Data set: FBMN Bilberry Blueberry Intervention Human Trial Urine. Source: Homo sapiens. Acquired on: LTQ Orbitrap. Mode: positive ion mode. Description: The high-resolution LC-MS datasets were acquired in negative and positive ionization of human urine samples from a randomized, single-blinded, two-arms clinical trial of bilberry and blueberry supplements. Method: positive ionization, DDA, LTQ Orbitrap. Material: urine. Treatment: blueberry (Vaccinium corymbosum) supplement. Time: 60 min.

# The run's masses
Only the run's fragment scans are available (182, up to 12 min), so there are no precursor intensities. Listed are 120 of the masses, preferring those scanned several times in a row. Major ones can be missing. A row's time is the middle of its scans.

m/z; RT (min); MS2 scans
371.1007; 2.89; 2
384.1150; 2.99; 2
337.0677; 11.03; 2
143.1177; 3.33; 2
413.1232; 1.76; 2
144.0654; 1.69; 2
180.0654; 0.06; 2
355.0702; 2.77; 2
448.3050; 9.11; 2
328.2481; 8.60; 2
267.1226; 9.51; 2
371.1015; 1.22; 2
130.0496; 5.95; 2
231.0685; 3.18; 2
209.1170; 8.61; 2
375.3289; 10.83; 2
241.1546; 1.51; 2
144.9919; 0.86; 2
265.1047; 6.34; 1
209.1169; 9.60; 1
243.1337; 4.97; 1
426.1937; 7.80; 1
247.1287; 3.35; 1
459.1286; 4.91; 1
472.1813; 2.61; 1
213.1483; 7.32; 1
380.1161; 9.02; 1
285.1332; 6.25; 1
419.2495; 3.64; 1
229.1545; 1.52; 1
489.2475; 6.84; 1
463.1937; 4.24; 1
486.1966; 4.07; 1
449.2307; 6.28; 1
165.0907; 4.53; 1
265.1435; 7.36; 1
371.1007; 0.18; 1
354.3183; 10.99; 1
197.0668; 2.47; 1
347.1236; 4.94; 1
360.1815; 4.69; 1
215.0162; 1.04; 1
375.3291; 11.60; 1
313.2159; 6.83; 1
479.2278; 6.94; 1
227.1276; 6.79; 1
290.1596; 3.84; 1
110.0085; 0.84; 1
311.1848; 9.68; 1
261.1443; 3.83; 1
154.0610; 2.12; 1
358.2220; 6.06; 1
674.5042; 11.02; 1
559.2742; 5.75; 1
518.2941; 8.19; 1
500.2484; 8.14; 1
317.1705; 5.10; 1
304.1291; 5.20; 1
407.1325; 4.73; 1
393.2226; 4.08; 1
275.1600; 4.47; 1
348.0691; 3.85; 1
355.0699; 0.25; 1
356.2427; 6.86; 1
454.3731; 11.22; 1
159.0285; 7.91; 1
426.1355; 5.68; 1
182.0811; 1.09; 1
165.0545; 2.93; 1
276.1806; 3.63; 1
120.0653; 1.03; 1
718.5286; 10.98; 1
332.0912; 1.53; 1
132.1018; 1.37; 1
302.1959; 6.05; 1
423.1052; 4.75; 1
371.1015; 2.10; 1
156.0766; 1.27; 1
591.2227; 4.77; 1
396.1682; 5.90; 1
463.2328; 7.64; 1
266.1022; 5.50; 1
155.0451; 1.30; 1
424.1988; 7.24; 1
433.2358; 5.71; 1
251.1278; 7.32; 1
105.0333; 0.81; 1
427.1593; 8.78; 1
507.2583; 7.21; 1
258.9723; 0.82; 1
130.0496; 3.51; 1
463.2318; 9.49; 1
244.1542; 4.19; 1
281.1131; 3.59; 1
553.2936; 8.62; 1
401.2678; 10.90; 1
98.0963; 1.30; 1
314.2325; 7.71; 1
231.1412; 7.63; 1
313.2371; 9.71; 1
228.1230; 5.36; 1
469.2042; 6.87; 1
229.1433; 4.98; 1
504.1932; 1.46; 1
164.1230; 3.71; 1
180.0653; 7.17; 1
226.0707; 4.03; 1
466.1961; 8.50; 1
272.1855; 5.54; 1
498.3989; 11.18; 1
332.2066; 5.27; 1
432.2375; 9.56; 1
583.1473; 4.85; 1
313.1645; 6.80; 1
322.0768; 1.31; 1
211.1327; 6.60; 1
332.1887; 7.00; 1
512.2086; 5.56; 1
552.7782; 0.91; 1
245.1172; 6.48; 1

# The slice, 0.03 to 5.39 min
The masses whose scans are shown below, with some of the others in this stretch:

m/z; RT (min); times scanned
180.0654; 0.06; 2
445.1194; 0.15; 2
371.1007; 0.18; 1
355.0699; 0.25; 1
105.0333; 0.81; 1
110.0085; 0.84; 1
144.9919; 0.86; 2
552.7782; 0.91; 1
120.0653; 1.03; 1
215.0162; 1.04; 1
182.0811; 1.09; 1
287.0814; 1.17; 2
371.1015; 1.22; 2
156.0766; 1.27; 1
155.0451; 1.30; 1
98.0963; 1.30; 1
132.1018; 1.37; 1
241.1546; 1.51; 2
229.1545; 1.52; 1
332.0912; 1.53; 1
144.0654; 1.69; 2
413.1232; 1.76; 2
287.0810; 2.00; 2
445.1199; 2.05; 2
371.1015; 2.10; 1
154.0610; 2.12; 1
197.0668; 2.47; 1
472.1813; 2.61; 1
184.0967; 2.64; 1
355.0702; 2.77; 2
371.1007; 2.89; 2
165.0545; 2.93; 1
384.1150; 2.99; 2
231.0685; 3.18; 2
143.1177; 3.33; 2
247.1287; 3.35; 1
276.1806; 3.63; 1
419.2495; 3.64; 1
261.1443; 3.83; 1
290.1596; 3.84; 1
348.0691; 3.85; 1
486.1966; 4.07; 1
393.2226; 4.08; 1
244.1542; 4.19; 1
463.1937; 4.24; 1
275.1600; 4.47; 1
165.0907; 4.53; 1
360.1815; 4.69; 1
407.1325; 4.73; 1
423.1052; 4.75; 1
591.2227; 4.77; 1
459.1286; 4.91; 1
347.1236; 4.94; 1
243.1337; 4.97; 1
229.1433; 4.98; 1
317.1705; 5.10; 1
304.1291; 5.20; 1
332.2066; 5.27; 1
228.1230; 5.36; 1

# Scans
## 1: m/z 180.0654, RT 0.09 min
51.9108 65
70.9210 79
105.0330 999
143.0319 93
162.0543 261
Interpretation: Likely Hippuric acid, O=C(O)CNC(=O)c1ccccc1 or a close isomer (C9H9NO3, [M+H]+). Estimated probability 0.80. Class: Benzene and substituted derivatives.
Structure candidates for C9H9NO3 [M+H]+, most likely first: 0.45 Hippuric acid, O=C(O)CNC(=O)c1ccccc1; 0.55 none of these
Peak formulas, by exact mass: 105.0330 C7H5O+ loss of C2H5NO2; 162.0543 C9H8NO2+ loss of H2O

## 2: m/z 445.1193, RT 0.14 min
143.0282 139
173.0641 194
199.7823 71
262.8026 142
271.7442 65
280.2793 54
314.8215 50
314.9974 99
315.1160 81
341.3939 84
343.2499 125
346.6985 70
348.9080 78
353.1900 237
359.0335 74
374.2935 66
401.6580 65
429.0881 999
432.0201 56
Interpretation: Reads as siloxane background ion. A better scan would help confirm this. Estimated probability 0.93.

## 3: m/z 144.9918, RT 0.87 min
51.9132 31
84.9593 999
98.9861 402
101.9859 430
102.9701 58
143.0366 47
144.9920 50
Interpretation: Reads as inorganic or metal-containing ion. Estimated probability 0.80.

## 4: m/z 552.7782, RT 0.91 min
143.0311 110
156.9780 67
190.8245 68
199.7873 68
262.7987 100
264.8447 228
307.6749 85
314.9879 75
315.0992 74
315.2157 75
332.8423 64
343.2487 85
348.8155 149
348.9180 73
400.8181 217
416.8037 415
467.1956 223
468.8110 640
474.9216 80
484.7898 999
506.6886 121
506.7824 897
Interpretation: Reads as inorganic or metal-containing ion. Estimated probability 0.65.

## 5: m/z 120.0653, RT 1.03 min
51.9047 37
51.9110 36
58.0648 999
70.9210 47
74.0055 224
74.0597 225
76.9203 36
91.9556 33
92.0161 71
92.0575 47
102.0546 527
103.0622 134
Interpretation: Ion formula C4H10NO3+; adduct and structure open. Estimated probability 1.00. Class: Carboxylic acids and derivatives.
Structure candidates for C4H9NO3 [M+H]+, most likely first: 0.07 2-hydroxy-N,N-dimethyl-2-oxoethanamine oxide, C[N+](C)([O-])CC(=O)O (in silico); 0.04 2-[hydroxy(methyl)amino]propanoic acid, CC(C(=O)O)N(C)O (in silico); 0.89 none of these
Peak formulas, by exact mass: 58.0648 C3H8N+ loss of CH2O3; 74.0597 C3H8NO+ loss of CH2O2; 102.0546 C4H8NO2+ loss of H2O

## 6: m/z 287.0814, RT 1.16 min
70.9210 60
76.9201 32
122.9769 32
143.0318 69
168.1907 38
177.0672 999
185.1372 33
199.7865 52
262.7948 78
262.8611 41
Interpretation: Best ion formula, uncertain: C9H21O6P2+. A better scan would help confirm this. Estimated probability 0.72.
Structure candidates for C9H20O6P2 [M+H]+, most likely first: 0.24 CCC1(COP(C)(=O)OC)COP(C)(=O)OC1; 0.76 none of these
Peak formulas, by exact mass: 177.0672 C7H14O3P+

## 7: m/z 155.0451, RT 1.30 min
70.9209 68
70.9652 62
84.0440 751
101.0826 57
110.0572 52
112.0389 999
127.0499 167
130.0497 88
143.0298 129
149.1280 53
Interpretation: Ion formula C6H7N2O3+; adduct and structure open. Estimated probability 1.00.
Peak formulas, by exact mass: 84.0440 C4H6NO+ loss of C2HNO2; 112.0389 C5H6NO2+ loss of HNCO; 127.0499 C5H7N2O2+ loss of CO

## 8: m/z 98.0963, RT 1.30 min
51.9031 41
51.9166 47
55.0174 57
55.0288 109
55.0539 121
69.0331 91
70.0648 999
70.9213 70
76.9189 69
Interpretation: Ion formula C6H12N+; adduct and structure open. Estimated probability 0.99.
Structure candidates for C6H11N [M+H]+, most likely first: 0.14 2-methyl-1-azabicyclo[2.1.1]hexane, CC1CC2CN1C2; 0.86 none of these
Peak formulas, by exact mass: 55.0539 C4H7+ loss of C2H5N; 70.0648 C4H8N+ loss of C2H4

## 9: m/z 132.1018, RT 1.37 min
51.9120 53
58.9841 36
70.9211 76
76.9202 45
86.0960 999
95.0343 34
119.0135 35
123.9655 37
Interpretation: C6H14NO2+; most likely C6H13NO2 as [M+H]+. No structure assigned. Estimated probability 0.99. Class: Carboxylic acids and derivatives.
Peak formulas, by exact mass: 86.0960 C5H12N+ loss of CH2O2

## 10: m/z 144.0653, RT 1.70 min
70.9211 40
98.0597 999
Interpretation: C6H10NO3+; most likely C6H9NO3 as [M+H]+. No structure assigned. Estimated probability 0.95.
Peak formulas, by exact mass: 98.0597 C5H8NO+ loss of CH2O2

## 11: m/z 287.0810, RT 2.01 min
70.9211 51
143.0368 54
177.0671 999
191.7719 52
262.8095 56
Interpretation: Best ion formula, uncertain: C9H21O6P2+. A better scan would help confirm this. Estimated probability 0.72.
Structure candidates for C9H20O6P2 [M+H]+, most likely first: 0.24 CCC1(COP(C)(=O)OC)COP(C)(=O)OC1; 0.76 none of these
Peak formulas, by exact mass: 177.0671 C7H14O3P+

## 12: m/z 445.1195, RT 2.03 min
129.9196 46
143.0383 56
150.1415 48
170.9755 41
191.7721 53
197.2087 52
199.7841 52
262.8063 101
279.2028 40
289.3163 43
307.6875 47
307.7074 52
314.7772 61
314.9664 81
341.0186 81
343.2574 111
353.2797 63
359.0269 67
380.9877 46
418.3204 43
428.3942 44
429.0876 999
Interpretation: Reads as siloxane background ion. A better scan would help confirm this. Estimated probability 0.93.

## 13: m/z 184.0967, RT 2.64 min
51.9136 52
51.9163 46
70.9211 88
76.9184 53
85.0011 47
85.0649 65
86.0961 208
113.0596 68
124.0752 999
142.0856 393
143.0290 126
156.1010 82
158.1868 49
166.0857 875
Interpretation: Ion formula C9H14NO3+; adduct and structure open. Estimated probability 0.99.
Peak formulas, by exact mass: 85.0649 C5H9O+ loss of C4H5NO2; 86.0961 C5H12N+ loss of C4H2O3; 113.0596 C6H9O2+ loss of C3H5NO; 124.0752 C7H10NO+ loss of C2H4O2; 142.0856 C7H12NO2+ loss of C2H2O; 156.1010 C8H14NO2+ loss of CO; 166.0857 C9H12NO2+ loss of H2O

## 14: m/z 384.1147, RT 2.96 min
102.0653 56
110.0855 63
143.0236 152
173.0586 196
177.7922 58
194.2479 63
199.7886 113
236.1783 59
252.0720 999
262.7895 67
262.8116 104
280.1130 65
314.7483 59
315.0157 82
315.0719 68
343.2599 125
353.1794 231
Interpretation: Likely S-N6-succinyladenosine, O=C(O)CC(Nc1ncnc2c1ncn2C1OC(CO)C(O)C1O)C(=O)O (C14H17N5O8, [M+H]+). Estimated probability 0.77.
Structure candidates for C14H17N5O8 [M+H]+, most likely first: 0.77 S-N6-succinyladenosine, O=C(O)CC(Nc1ncnc2c1ncn2C1OC(CO)C(O)C1O)C(=O)O; 0.23 none of these
Peak formulas, by exact mass: 102.0653 C3H8N3O+; 173.0586 C11H9O2+; 252.0720 C9H10N5O4+ from *n1cnc2c(NC(CC(=O)O)C(=O)O)ncnc21

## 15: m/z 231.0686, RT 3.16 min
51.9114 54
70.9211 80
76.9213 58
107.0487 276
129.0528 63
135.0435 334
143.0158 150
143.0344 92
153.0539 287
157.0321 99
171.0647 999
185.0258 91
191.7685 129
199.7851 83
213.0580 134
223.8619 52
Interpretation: Best ion formula, uncertain: C10H15O4S+. Estimated probability 0.56.
Peak formulas, by exact mass: 107.0487 C7H7O+; 135.0435 C8H7O2+; 153.0539 C8H9O3+ loss of C2H6OS; 157.0321 C7H9O2S+ loss of C3H6O2; 171.0647 C8H11O4+ loss of C2H4S; 185.0258 C8H9O3S+ loss of C2H6O; 213.0580 C10H13O3S+ loss of H2O

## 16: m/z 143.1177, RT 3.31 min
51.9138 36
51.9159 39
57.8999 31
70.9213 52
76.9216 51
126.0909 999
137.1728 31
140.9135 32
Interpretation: C7H15N2O+; most likely C7H14N2O as [M+H]+. No structure assigned. Estimated probability 0.70.
Peak formulas, by exact mass: 126.0909 C7H12NO+ loss of NH3

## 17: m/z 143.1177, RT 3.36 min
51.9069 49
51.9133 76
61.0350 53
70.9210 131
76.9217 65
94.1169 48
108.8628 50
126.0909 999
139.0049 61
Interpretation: Ion formula C7H15N2O+; adduct and structure open. Estimated probability 1.00.
Peak formulas, by exact mass: 126.0909 C7H12NO+ loss of NH3

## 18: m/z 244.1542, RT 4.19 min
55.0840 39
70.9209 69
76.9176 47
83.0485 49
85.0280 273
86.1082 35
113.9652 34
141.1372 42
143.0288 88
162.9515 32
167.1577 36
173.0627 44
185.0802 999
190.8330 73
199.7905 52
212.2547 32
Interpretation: Ion formula C12H22NO4+; adduct and structure open. Estimated probability 1.00. Class: Fatty Acyls.
Peak formulas, by exact mass: 83.0485 C5H7O+; 85.0280 C4H5O2+; 185.0802 C9H13O4+ loss of C3H9N

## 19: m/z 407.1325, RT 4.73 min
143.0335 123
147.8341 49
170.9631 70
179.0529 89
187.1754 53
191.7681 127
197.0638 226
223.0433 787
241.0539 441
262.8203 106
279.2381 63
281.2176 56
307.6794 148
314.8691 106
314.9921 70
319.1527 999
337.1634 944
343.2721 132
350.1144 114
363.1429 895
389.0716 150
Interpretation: Precursor loses CO2 to 363.1429.

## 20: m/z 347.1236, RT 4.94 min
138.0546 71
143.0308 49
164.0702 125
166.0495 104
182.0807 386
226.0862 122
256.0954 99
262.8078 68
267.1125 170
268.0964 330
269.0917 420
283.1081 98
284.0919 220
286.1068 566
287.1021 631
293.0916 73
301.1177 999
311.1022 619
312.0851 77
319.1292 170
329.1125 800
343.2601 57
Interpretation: C17H19N2O6+; most likely C17H18N2O6 as [M+H]+. No structure assigned. Estimated probability 0.77.
Peak formulas, by exact mass: 138.0546 C7H8NO2+; 164.0702 C9H10NO2+; 166.0495 C8H8NO3+; 182.0807 C9H12NO3+; 226.0862 C14H12NO2+; 256.0954 C15H14NO3+ loss of C2H5NO3; 267.1125 C16H15N2O2+ loss of CH4O4; 268.0964 C16H14NO3+ loss of CH5NO3; 269.0917 C15H13N2O3+ loss of C2H6O3; 283.1081 C16H15N2O3+ loss of CH2O2 + H2O; 284.0919 C16H14NO4+ loss of CH5NO2; 286.1068 C16H16NO4+ loss of CH3NO2; 287.1021 C15H15N2O4+ loss of C2H4O2; 293.0916 C17H13N2O3+ loss of 3 H2O; 301.1177 C16H17N2O4+ loss of CH2O2; 311.1022 C17H15N2O4+ loss of 2 H2O; 312.0851 C17H14NO5+ loss of H2O + NH3; 319.1292 C16H19N2O5+ loss of CO; 329.1125 C17H17N2O5+ loss of H2O

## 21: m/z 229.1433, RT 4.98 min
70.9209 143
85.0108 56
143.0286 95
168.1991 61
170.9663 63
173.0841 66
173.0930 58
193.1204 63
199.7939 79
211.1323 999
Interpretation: Ion formula C12H21O4+; adduct and structure open. Estimated probability 0.91.
Peak formulas, by exact mass: 211.1323 C12H19O3+ loss of H2O

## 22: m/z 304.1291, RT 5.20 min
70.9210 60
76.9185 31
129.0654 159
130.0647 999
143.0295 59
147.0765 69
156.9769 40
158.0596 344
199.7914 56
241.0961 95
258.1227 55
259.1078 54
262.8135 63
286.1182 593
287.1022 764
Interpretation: C15H18N3O4+; most likely C15H17N3O4 as [M+H]+. No structure assigned. Estimated probability 0.99. Class: Carboxylic acids and derivatives.
Structure candidates for C15H17N3O4 [M+H]+, most likely first: 0.38 indol-3-ylacetylglutamine, NC(=O)CCC(NC(=O)Cc1c[nH]c2ccccc12)C(=O)O; 0.04 NC(=O)CCC(NC(=O)Cc1cc2ccccc2[nH]1)C(=O)O; 0.58 none of these
Peak formulas, by exact mass: 129.0654 C5H9N2O2+; 130.0647 C9H8N+; 147.0765 C5H11N2O3+; 158.0596 C10H8NO+; 241.0961 C14H13N2O2+ loss of CH5NO2; 258.1227 C14H16N3O2+ loss of CH2O2; 259.1078 C14H15N2O3+ loss of CH3NO; 286.1182 C15H16N3O3+ loss of H2O; 287.1022 C15H15N2O4+ loss of NH3

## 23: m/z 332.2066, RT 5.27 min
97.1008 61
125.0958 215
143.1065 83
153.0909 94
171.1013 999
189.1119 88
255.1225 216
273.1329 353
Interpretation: Ion formula C16H30NO6+; adduct and structure open. Estimated probability 1.00.
Peak formulas, by exact mass: 97.1008 C7H13+; 125.0958 C8H13O+; 143.1065 C8H15O2+; 153.0909 C9H13O2+; 171.1013 C9H15O3+; 189.1119 C9H17O4+; 255.1225 C13H19O5+; 273.1329 C13H21O6+ loss of C3H9N

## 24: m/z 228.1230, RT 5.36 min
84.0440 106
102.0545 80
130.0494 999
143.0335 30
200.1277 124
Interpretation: Ion formula C11H18NO4+; adduct and structure open. Estimated probability 0.92. Class: Carboxylic acids and derivatives.
Peak formulas, by exact mass: 84.0440 C4H6NO+; 102.0545 C4H8NO2+; 130.0494 C5H8NO3+ loss of C6H10O; 200.1277 C10H18NO3+ loss of CO

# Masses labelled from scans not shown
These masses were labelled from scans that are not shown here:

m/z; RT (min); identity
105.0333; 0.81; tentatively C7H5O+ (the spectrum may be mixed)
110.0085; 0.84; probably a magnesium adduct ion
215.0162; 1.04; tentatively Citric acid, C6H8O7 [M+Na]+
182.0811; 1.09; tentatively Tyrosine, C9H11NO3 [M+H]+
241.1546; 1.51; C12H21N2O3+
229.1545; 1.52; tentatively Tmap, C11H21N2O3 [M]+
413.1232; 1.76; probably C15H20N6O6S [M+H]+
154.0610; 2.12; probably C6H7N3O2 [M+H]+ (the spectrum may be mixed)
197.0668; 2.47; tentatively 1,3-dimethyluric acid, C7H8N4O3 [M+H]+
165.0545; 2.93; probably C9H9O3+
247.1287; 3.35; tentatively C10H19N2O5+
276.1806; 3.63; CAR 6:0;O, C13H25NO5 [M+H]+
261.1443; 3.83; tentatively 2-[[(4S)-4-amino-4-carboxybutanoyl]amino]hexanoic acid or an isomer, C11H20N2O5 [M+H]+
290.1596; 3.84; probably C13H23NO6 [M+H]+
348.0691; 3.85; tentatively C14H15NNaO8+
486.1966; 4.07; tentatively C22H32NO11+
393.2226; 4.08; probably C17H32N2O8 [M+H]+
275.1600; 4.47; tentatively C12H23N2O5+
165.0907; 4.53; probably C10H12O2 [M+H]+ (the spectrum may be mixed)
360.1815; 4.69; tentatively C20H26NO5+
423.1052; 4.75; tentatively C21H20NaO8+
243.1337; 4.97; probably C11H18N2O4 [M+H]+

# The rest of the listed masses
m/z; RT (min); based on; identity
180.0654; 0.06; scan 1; likely Hippuric acid or an isomer, C9H9NO3 [M+H]+
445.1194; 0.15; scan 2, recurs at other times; probably a siloxane background ion (perhaps background, or a peak's tail)
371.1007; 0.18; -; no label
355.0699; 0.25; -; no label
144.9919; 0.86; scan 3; probably an inorganic or metal-containing ion
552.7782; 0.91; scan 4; probably an inorganic or metal-containing ion
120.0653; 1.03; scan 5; C4H10NO3+
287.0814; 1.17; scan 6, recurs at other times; tentatively C9H21O6P2+ (perhaps background, or a peak's tail)
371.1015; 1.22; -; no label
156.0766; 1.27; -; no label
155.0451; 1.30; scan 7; C6H7N2O3+
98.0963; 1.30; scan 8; C6H12N+
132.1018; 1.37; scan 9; probably C6H13NO2 [M+H]+
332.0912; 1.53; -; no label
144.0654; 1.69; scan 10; probably C6H9NO3 [M+H]+
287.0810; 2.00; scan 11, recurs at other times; tentatively C9H21O6P2+ (perhaps background, or a peak's tail)
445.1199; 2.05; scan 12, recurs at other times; probably a siloxane background ion (perhaps background, or a peak's tail)
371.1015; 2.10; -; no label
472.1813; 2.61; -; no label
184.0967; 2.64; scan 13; C9H14NO3+
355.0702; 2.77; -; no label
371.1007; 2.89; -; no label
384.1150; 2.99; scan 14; likely S-N6-succinyladenosine, C14H17N5O8 [M+H]+
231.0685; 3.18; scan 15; tentatively C10H15O4S+
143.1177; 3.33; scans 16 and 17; probably C7H14N2O [M+H]+
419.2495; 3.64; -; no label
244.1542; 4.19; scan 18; C12H22NO4+
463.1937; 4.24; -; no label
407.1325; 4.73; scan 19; no label
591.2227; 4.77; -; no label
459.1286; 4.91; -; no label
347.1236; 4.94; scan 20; probably C17H18N2O6 [M+H]+
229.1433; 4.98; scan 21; C12H21O4+
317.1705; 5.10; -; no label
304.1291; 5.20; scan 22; probably C15H17N3O4 [M+H]+
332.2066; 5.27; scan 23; C16H30NO6+
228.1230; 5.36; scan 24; C11H18NO4+